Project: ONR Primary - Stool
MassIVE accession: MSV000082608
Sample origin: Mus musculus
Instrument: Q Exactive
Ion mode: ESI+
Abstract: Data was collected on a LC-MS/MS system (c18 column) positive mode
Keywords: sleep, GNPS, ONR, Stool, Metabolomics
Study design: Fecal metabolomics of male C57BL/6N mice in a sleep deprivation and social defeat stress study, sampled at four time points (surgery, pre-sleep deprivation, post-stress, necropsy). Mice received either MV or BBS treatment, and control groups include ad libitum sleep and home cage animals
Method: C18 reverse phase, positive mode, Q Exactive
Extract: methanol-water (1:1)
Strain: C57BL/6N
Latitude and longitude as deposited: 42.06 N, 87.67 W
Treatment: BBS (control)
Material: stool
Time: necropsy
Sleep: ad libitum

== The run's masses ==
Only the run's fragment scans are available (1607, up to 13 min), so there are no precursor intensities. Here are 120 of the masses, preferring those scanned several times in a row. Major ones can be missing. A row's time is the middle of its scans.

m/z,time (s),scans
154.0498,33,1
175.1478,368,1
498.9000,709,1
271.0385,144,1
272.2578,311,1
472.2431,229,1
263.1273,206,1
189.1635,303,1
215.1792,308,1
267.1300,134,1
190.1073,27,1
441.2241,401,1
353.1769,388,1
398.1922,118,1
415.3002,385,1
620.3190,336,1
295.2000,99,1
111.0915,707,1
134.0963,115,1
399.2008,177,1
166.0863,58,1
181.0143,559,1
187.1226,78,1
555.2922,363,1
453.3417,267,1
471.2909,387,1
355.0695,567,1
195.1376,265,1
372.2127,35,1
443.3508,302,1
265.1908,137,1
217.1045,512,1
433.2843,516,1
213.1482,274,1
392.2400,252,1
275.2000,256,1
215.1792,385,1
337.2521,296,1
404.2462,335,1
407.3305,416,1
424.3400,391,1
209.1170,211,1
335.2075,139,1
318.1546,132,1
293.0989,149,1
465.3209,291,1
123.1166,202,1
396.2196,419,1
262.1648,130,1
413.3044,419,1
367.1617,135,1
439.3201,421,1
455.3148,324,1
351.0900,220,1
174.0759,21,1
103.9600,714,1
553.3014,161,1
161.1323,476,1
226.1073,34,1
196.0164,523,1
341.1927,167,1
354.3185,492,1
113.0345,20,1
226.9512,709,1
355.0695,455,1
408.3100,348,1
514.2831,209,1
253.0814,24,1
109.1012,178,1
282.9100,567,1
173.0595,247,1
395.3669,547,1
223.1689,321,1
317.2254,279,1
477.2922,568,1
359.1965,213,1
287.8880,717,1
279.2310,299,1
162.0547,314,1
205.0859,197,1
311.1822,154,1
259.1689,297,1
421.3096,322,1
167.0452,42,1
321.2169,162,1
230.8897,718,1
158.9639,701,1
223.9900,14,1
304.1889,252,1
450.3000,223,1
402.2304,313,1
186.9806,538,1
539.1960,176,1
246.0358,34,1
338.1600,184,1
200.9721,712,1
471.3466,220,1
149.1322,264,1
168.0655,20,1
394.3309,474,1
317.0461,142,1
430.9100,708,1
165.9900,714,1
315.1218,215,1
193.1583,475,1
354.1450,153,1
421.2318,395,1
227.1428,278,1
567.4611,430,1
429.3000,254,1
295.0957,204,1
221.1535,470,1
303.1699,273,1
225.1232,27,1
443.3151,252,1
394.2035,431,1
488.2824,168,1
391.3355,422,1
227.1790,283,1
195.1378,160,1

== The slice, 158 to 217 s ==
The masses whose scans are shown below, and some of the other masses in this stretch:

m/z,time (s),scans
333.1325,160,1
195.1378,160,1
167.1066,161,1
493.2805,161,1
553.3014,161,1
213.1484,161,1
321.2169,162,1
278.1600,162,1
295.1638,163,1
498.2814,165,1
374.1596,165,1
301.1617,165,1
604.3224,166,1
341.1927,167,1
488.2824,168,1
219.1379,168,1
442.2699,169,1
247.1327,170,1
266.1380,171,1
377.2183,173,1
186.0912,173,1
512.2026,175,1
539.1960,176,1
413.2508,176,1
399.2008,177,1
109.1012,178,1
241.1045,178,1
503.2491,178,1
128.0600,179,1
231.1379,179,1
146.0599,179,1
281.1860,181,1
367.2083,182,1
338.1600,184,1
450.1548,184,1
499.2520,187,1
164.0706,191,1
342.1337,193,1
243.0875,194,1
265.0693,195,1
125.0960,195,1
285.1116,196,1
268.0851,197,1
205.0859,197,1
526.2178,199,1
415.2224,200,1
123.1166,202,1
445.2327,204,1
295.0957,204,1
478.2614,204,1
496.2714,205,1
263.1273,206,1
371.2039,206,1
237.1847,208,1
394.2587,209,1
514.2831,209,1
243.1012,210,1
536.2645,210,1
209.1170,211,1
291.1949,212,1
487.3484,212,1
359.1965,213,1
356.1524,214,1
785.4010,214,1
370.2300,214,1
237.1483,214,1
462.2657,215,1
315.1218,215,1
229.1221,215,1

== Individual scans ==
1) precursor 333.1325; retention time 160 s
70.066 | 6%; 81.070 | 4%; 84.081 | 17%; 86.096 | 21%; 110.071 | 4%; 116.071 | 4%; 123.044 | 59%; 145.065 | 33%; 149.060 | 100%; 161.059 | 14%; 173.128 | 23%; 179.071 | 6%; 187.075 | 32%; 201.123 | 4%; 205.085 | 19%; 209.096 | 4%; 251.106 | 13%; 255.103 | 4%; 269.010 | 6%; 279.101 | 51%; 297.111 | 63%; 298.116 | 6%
Precursor loses 2 H2O to 297.111, 3 H2O to 279.101, C6H10O4 to 187.075. Small ions: 123.044 C7H7O2+, 86.096 C5H12N+, 84.081 C5H10N+, 70.066 C4H8N+. Commonly read as 86.096 (leucine or isoleucine immonium), 84.081 (lysine or pipecolate immonium), though other structures fit.

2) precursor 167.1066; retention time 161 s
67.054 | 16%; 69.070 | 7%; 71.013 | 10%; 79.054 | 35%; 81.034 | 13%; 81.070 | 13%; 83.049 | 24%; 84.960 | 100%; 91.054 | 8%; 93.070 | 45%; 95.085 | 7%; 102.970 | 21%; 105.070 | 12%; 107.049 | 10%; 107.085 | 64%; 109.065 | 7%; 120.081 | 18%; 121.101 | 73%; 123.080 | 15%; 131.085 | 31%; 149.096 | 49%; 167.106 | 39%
Precursor loses H2O to 149.096, 2 H2O to 131.085, CH2O2 to 121.101, C2H4O2 to 107.085. Small ions: 149.096 C10H13O+, 123.080 C8H11O+, 121.101 C9H13+, 120.081 C8H10N+, 109.065 C7H9O+, 107.085 C8H11+, 107.049 C7H7O+, 105.070 C8H9+, 95.085 C7H11+, 93.070 C7H9+, 91.054 C7H7+, 83.049 C5H7O+, 81.070 C6H9+, 81.034 C5H5O+, 79.054 C6H7+, 71.013 C3H3O2+, 69.070 C5H9+, 67.054 C5H7+. Commonly read as 120.081 (phenylalanine immonium), though other structures fit.

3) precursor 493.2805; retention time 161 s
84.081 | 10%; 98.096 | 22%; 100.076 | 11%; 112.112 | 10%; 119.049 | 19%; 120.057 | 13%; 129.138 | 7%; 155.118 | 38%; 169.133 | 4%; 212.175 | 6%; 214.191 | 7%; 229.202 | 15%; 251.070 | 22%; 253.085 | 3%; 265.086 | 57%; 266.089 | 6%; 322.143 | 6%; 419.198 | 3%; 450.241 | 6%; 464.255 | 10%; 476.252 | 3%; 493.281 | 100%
[M+H]+ of C28H36N4O4; a weak lead is O=C1C2c3cc(ccc3OC2c2ccc(O)cc2)C2CC(O)=NCCCN1CCCCNCCCN2 or something close to it. Estimated probability 0.52. Class: 2-arylbenzofuran flavonoids.
Peaks:
  84.081: C5H10N+
  98.096: C6H12N+
  100.076: C5H10NO+
  112.112: C7H14N+
  119.049: C8H7O+
  120.057: C8H8O+•
  129.138: C7H17N2+
  155.118: C8H15N2O+
  169.133: C9H17N2O+
  212.175: C11H22N3O+
  214.191: C11H24N3O+
  229.202: C11H25N4O+
  251.070: C16H11O3+
  253.085: C16H13O3+
  265.086: C17H13O3+
  322.143: C20H20NO3+
  419.198: C25H27N2O4+ (C3H10N2 lost)
  464.255: C27H34N3O4+ (CH3N lost)
  476.252: C28H34N3O4+ (NH3 lost)
  493.281: precursor
Chance of each structure for C28H36N4O4 [M+H]+:
  O=C1C2c3cc(ccc3OC2c2ccc(O)cc2)C2CC(O)=NCCCN1CCCCNCCCN2 0.35
  O=C1CC2NCCCNCCCCN(CCCN1)C(=O)C=Cc1ccc(O)c(c1)Oc1ccc2cc1 0.12
  O=C1CC2NCCCNCCCCN(CCCN1)C(=O)C1c3c(cccc32)OC1c1ccc(O)cc1 0.11
  O=C1CC2NCCCCNCCCN(CCCN1)C(=O)C1c3cc2ccc3OC1c1ccc(O)cc1 0.06
  none of these 0.36

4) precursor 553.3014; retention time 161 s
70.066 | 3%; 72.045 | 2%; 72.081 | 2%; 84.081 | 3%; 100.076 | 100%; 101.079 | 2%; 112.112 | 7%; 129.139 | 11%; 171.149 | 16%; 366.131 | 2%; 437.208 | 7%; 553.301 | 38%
Small ions: 171.149 C9H19N2O+, 129.139 C7H17N2+, 112.112 C7H14N+, 100.076 C5H10NO+. Formula candidates: C30H41N4O6+, score 0.08.

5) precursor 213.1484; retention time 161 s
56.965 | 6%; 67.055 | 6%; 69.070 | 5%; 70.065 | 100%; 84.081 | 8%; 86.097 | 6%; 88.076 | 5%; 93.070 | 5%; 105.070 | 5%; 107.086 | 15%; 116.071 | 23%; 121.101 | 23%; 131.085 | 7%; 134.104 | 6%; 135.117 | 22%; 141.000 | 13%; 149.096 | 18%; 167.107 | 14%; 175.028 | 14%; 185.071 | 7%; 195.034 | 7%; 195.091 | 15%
Precursor loses C2H6O to 167.107. Small ions: 135.117 C10H15+, 121.101 C9H13+, 107.086 C8H11+, 93.070 C7H9+, 67.055 C5H7+.

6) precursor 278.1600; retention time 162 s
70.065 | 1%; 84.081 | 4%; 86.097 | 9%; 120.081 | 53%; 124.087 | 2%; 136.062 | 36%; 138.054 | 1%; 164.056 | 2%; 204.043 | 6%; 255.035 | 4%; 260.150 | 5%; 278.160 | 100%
Small ions: 136.062 C5H6N5+, 86.097 C5H12N+, 84.081 C5H10N+. Commonly read as 136.062 (protonated adenine), 86.097 (leucine or isoleucine immonium), though other structures fit. Formula candidates: C13H20N5O2+, score 0.08.

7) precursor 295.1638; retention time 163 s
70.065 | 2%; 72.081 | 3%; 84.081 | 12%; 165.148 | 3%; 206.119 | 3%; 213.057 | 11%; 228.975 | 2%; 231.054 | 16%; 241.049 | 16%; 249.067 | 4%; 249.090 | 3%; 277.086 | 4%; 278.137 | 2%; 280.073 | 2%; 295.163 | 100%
Precursor loses NH3 to 278.137. Small ions: 84.081 C5H10N+, 72.081 C4H10N+, 70.065 C4H8N+. Commonly read as 84.081 (lysine or pipecolate immonium), though other structures fit.

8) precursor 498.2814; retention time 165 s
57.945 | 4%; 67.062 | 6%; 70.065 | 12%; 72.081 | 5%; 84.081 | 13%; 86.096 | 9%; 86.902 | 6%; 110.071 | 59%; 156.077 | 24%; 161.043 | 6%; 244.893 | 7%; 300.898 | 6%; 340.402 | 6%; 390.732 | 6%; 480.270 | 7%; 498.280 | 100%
Ion formula probably C24H40N3O8+. This scan alone may not settle the call. Estimated probability 0.72.
Peaks:
  70.065: C4H8N+
  72.081: C4H10N+
  84.081: C5H10N+
  86.096: C5H12N+
  110.071: C5H8N3+
  156.077: C6H10N3O2+
  480.270: C24H38N3O7+ (H2O lost)
  498.280: precursor

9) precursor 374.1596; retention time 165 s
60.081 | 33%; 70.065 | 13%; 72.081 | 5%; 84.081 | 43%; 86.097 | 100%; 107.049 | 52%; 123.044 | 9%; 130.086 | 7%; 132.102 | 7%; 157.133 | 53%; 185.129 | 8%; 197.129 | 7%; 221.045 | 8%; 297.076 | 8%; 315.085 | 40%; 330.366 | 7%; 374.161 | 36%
Ion formula probably C20H24NO6+. This scan alone may not settle the call. Estimated probability 0.88.
Peaks:
  60.081: C3H10N+
  70.065: C4H8N+
  72.081: C4H10N+
  84.081: C5H10N+
  86.097: C5H12N+
  107.049: C7H7O+
  123.044: C7H7O2+
  130.086: C6H12NO2+
  132.102: C6H14NO2+
  221.045: C11H9O5+
  297.076: C17H13O5+
  315.085: C17H15O6+ (C3H9N lost)
  374.161: precursor

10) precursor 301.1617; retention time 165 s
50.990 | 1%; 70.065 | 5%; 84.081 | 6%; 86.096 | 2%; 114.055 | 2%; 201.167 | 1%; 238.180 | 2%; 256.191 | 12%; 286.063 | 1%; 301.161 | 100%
Small ions: 114.055 C5H8NO2+, 86.096 C5H12N+, 84.081 C5H10N+, 70.065 C4H8N+. Commonly read as 86.096 (leucine or isoleucine immonium), 84.081 (lysine or pipecolate immonium), 70.065 (proline immonium), though other structures fit.

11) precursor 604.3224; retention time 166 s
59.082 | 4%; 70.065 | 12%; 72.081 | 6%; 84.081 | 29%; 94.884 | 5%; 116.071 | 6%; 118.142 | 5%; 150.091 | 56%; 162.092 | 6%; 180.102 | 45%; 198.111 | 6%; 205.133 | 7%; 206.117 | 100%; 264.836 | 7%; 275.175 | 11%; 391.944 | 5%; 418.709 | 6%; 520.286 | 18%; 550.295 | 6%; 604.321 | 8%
Small ions: 150.091 C9H12NO+, 116.071 C5H10NO2+, 84.081 C5H10N+, 72.081 C4H10N+, 70.065 C4H8N+. Commonly read as 84.081 (lysine or pipecolate immonium), though other structures fit.

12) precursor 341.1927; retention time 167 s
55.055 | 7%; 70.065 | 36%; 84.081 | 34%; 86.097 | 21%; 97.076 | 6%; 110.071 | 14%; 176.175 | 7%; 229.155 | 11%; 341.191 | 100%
Small ions: 110.071 C5H8N3+, 97.076 C5H9N2+, 86.097 C5H12N+, 84.081 C5H10N+, 70.065 C4H8N+, 55.055 C4H7+. Commonly read as 110.071 (histidine immonium), 86.097 (leucine or isoleucine immonium), 84.081 (lysine or pipecolate immonium), though other structures fit. Formula candidates: C14H25N6O4+, score 0.41.

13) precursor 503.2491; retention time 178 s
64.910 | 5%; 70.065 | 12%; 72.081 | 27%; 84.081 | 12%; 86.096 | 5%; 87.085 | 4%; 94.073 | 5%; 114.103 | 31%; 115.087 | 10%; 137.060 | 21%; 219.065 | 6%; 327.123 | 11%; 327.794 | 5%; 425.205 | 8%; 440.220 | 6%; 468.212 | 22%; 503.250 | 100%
Ion formula probably C25H35N4O7+. This scan alone may not settle the call. Estimated probability 0.70.
Peaks:
  70.065: C4H8N+
  72.081: C4H10N+
  84.081: C5H10N+
  86.096: C5H12N+
  114.103: C5H12N3+
  115.087: C5H11N2O+
  137.060: C8H9O2+
  327.123: C19H19O5+
  425.205: C24H29N2O5+ (CH6N2O2 lost)
  468.212: C25H30N3O6+ (H2O + NH3 lost)
  503.250: precursor

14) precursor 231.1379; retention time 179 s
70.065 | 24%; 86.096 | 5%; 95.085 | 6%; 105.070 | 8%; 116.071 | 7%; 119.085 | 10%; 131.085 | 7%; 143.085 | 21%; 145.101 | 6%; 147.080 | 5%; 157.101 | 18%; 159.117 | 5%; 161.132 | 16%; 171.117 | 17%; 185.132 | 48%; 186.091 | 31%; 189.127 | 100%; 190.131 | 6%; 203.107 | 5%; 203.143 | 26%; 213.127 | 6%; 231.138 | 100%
Precursor loses CO to 203.143, C2H2O to 189.127, CH2O2 to 185.132, C2H4O2 to 171.117. Small ions: 171.117 C13H15+, 161.132 C12H17+, 157.101 C12H13+, 145.101 C11H13+, 143.085 C11H11+, 131.085 C10H11+, 119.085 C9H11+, 105.070 C8H9+, 95.085 C7H11+, 70.065 C4H8N+. Commonly read as 70.065 (proline immonium), though other structures fit.

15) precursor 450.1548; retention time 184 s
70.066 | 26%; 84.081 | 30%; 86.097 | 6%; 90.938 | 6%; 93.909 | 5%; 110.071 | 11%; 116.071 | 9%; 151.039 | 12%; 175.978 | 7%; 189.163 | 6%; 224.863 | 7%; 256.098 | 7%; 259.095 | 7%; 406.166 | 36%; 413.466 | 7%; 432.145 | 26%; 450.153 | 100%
Precursor loses H2O to 432.145, CO2 to 406.166. Small ions: 116.071 C5H10NO2+, 110.071 C5H8N3+, 86.097 C5H12N+, 84.081 C5H10N+, 70.066 C4H8N+. Commonly read as 110.071 (histidine immonium), 86.097 (leucine or isoleucine immonium), 84.081 (lysine or pipecolate immonium), though other structures fit. Formula candidates: C18H24N7O5S+, score 0.21.

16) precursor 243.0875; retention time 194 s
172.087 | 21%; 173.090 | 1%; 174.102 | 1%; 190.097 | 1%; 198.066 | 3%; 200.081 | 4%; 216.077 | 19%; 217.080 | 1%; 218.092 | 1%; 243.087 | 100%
Neutral formula C12H10N4O2 ([M+H]+); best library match lumichrome, SMILES Cc1cc2nc3nc(O)nc(O)c3nc2cc1C.
Peaks:
  172.087: C10H10N3+ (C2HNO2 lost)
  198.066: C11H8N3O+ (CH3NO lost)
  200.081: C11H10N3O+ (HNCO lost)
  216.077: C11H10N3O2+ (HCN lost)
  243.087: precursor

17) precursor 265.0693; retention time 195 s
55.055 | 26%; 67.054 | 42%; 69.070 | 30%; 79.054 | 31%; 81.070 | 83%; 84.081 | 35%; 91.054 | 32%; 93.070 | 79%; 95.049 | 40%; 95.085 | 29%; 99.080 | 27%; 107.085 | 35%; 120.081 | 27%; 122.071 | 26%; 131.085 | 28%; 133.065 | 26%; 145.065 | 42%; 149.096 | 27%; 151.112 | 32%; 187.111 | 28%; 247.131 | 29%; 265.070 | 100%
Elutes with scan 16, and the two masses fit one molecule, C12H10N4O2, as [M+H]+ there and [M+Na]+ here. So this ion is probably C12H10N4NaO2+.

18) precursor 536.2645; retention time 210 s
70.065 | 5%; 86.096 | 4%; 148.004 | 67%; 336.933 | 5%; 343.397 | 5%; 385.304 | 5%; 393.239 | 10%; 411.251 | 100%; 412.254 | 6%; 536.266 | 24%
[M+Na]+ of C26H43NO7S; probably CC(CCC(=O)NCCS(=O)(=O)O)C1CCC2C3C(O)CC4CC(=O)CCC4(C)C3CC(O)C12C or a near isomer. Estimated probability 0.77. Class: Steroids and steroid derivatives.
Peaks:
  70.065: C4H8N+
  86.096: C5H12N+
  411.251: C24H36NaO4+
  536.266: precursor
Chance of each structure for C26H43NO7S [M+Na]+:
  CC(CCC(=O)NCCS(=O)(=O)O)C1CCC2C3C(O)CC4CC(=O)CCC4(C)C3CC(O)C12C 0.29
  none of these 0.71

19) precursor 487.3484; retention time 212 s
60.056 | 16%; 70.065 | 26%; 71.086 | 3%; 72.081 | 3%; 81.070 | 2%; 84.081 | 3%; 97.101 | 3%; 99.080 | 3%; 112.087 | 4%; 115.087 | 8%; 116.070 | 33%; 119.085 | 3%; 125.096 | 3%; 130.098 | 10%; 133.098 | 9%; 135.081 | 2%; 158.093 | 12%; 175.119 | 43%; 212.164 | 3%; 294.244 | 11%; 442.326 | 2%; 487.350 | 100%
Small ions: 133.098 C5H13N2O2+, 130.098 C5H12N3O+, 125.096 C8H13O+, 119.085 C9H11+, 116.070 C5H10NO2+, 115.087 C5H11N2O+, 112.087 C5H10N3+, 99.080 C6H11O+, 97.101 C7H13+, 84.081 C5H10N+, 81.070 C6H9+, 72.081 C4H10N+, 71.086 C5H11+, 70.065 C4H8N+. Commonly read as 70.065 (proline immonium), though other structures fit. Formula candidates: C24H47N4O6+, score 0.20.

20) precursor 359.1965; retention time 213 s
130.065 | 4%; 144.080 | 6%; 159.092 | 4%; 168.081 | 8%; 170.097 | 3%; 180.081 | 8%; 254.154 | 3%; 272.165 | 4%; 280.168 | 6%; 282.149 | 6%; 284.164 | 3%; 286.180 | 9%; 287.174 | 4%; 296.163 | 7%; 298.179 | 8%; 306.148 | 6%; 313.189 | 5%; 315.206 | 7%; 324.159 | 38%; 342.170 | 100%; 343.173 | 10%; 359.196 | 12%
Ion C20H27N2O4+, likely [M+H]+ of C20H26N2O4; structure open. Estimated probability 0.90.
Peaks:
  144.080: C10H10N+
  168.081: C12H10N+
  180.081: C13H10N+
  272.165: C17H22NO2+ (C3H5NO2 lost)
  282.149: C18H20NO2+ (C2H7NO2 lost)
  286.180: C18H24NO2+ (C2H3NO2 lost)
  287.174: C17H23N2O2+ (C3H4O2 lost)
  296.163: C19H22NO2+ (CH5NO2 lost)
  298.179: C19H24NO2+ (CH3NO2 lost)
  306.148: C20H20NO2+ (2 H2O + NH3 lost)
  315.206: C19H27N2O2+ (CO2 lost)
  324.159: C20H22NO3+ (H2O + NH3 lost)
  342.170: C20H24NO4+ (NH3 lost)
  359.196: precursor
Chance of each structure for C20H26N2O4 [M+H]+:
  O=C(O)CCCCCCCC1NC(C(=O)O)Cc2c1[nH]c1ccccc21 (in silico) 0.17
  none of these 0.83

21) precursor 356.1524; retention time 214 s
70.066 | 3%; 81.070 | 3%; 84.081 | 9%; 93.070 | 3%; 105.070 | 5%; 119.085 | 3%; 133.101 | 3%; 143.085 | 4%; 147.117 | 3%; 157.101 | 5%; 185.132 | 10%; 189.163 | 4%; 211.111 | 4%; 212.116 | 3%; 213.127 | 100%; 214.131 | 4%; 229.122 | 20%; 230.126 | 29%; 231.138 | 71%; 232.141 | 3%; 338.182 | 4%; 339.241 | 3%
Ion formula probably C17H26NO5S+. This scan alone may not settle the call. Estimated probability 0.69.
Peaks:
  84.081: C5H10N+
  105.070: C8H9+
  143.085: C11H11+
  157.101: C12H13+
  185.132: C14H17+
  213.127: C15H17O+
  229.122: C15H17O2+
  231.138: C15H19O2+

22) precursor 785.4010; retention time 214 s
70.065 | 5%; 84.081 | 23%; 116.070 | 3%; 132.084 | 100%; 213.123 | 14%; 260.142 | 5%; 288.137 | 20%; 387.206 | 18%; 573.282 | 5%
Ion C38H57N8O8S+, likely [M+H]+ of C38H56N8O8S; structure open. Estimated probability 0.78.
Peaks:
  70.065: C4H8N+
  84.081: C5H10N+
  132.084: C6H14NS+
Chance of each structure for C38H56N8O8S [M+H]+:
  CSCCC(C(=O)NC(CCC(N)=O)C(=O)NC(C(=O)NC(Cc1c[nH]c2ccccc12)C(=O)N1CCCC1C(=O)N1CCCC1C(=O)O)C(C)C)N(C)C (in silico) 0.10
  none of these 0.90

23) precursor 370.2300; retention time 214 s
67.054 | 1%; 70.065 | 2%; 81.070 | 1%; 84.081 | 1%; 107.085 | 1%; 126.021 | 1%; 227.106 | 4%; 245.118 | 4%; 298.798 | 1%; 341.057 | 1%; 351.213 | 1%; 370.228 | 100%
Small ions: 107.085 C8H11+, 84.081 C5H10N+, 81.070 C6H9+, 70.065 C4H8N+, 67.054 C5H7+. Commonly read as 84.081 (lysine or pipecolate immonium), 70.065 (proline immonium), though other structures fit.

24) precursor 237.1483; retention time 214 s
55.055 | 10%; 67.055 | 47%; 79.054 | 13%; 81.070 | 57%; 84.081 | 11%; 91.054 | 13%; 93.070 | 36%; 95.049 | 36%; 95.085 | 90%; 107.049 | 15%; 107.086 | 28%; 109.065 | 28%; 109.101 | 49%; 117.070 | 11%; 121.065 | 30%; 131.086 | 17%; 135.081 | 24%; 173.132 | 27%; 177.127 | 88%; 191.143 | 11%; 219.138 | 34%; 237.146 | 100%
Precursor loses H2O to 219.138, CH2O2 to 191.143, C2H4O2 to 177.127, CH2O2 + H2O to 173.132. Small ions: 173.132 C13H17+, 135.081 C9H11O+, 131.086 C10H11+, 121.065 C8H9O+, 117.070 C9H9+, 109.101 C8H13+, 109.065 C7H9O+, 107.086 C8H11+, 107.049 C7H7O+, 95.085 C7H11+, 95.049 C6H7O+, 93.070 C7H9+, 91.054 C7H7+, 84.081 C5H10N+, 81.070 C6H9+, 79.054 C6H7+, 67.055 C5H7+, 55.055 C4H7+.

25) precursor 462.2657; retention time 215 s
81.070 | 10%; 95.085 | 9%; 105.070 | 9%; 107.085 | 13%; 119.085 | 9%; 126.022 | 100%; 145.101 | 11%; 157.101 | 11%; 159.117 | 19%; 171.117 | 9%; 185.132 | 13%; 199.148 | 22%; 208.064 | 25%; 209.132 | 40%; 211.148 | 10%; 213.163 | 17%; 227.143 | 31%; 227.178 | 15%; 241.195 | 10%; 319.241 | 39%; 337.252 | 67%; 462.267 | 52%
Ion formula probably C26H40NO4S+. May be an in-source fragment. Estimated probability 0.64.
Peaks:
  81.070: C6H9+
  95.085: C7H11+
  105.070: C8H9+
  107.085: C8H11+
  119.085: C9H11+
  126.022: C2H8NO3S+
  145.101: C11H13+
  157.101: C12H13+
  159.117: C12H15+
  171.117: C13H15+
  185.132: C14H17+
  199.148: C15H19+
  208.064: C7H14NO4S+
  209.132: C16H17+
  211.148: C16H19+
  213.163: C16H21+
  227.143: C16H19O+
  227.178: C17H23+
  241.195: C18H25+
  319.241: C24H31+
  337.252: C24H33O+
  462.267: precursor

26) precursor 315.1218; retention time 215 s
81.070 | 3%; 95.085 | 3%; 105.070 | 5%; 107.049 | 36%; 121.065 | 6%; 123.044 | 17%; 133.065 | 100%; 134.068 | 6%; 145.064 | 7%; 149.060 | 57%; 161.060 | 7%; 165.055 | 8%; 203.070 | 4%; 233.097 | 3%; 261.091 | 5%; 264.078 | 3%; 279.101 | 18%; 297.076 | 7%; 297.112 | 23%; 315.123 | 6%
Ion C18H19O5+, likely [M+H]+ of C18H18O5; structure open. Estimated probability 0.98.
Peaks:
  105.070: C8H9+
  107.049: C7H7O+
  121.065: C8H9O+
  123.044: C7H7O2+
  133.065: C9H9O+
  145.064: C10H9O+
  149.060: C9H9O2+
  161.060: C10H9O2+
  165.055: C9H9O3+
  261.091: C18H13O2+ (3 H2O lost)
  279.101: C18H15O3+ (2 H2O lost)
  297.112: C18H17O4+ (H2O lost)
  315.123: precursor
Chance of each structure for C18H18O5 [M+H]+:
  5-Hydroxyenterolactone, O=C1OCC(Cc2cccc(O)c2)C1Cc1cc(O)cc(O)c1 0.26
  4'-Hydroxyenterolactone, O=C1OCC(Cc2ccc(O)c(O)c2)C1Cc1cccc(O)c1 0.10
  4-Hydroxyenterolactone, O=C1OCC(Cc2cccc(O)c2)C1Cc1ccc(O)c(O)c1 0.08
  6'-Hydroxyenterolactone, O=C1OCC(Cc2cc(O)ccc2O)C1Cc1cccc(O)c1 0.04
  6-Hydroxyenterolactone, O=C1OCC(Cc2cccc(O)c2)C1Cc1cc(O)ccc1O 0.04
  none of these 0.48

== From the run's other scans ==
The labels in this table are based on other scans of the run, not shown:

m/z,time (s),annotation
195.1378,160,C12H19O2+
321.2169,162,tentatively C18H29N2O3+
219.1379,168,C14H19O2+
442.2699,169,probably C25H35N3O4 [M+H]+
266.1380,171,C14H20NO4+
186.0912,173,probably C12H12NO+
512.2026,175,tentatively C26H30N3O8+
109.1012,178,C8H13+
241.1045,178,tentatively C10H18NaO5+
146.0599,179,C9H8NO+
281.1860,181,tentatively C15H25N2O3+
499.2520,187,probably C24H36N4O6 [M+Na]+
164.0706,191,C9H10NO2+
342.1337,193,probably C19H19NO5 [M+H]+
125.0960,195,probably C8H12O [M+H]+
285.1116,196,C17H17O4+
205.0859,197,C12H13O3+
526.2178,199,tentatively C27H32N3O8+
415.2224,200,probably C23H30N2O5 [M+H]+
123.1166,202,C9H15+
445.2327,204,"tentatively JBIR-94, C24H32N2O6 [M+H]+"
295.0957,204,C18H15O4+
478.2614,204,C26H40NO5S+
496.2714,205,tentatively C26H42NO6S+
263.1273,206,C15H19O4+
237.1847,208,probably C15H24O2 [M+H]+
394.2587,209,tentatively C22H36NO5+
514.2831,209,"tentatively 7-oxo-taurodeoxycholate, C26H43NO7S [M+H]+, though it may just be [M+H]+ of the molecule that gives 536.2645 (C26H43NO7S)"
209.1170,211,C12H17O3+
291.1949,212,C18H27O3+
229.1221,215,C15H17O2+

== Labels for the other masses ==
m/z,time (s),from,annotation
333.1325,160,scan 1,unknown
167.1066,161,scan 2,unknown
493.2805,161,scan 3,"tentatively O=C1C2c3cc(ccc3OC2c2ccc(O)cc2)C2CC(O)=NCCCN1CCCCNCCCN2 or an isomer, C28H36N4O4 [M+H]+"
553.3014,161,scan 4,unknown
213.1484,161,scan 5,unknown
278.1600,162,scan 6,unknown
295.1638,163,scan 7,unknown
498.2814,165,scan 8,tentatively C24H40N3O8+
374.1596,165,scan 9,tentatively C20H24NO6+
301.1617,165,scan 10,unknown
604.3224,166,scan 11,unknown
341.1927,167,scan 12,unknown
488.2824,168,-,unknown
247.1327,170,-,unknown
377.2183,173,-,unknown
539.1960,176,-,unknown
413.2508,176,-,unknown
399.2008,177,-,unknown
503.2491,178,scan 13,tentatively C25H35N4O7+
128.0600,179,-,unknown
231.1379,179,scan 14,unknown
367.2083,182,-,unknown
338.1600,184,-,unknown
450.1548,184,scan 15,unknown
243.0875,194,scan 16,"putatively lumichrome, C12H10N4O2 [M+H]+"
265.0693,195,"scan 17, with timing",probably [M+Na]+ of the molecule that gives 243.0875 (putatively lumichrome)
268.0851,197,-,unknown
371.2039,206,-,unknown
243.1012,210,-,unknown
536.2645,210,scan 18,"likely CC(CCC(=O)NCCS(=O)(=O)O)C1CCC2C3C(O)CC4CC(=O)CCC4(C)C3CC(O)C12C or an isomer, C26H43NO7S [M+Na]+"
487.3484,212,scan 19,unknown
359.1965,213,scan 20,probably C20H26N2O4 [M+H]+
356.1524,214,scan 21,tentatively C17H26NO5S+
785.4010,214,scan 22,probably C38H56N8O8S [M+H]+
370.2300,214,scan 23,unknown
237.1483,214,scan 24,unknown
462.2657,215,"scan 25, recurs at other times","tentatively C26H40NO4S+ (perhaps background, or a peak's tail)"
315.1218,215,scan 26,probably C18H18O5 [M+H]+

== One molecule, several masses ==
- At 194 s, 2 masses probably come from one molecule, putatively lumichrome (C12H10N4O2): 243.0875 [M+H]+ and 265.0693 [M+Na]+.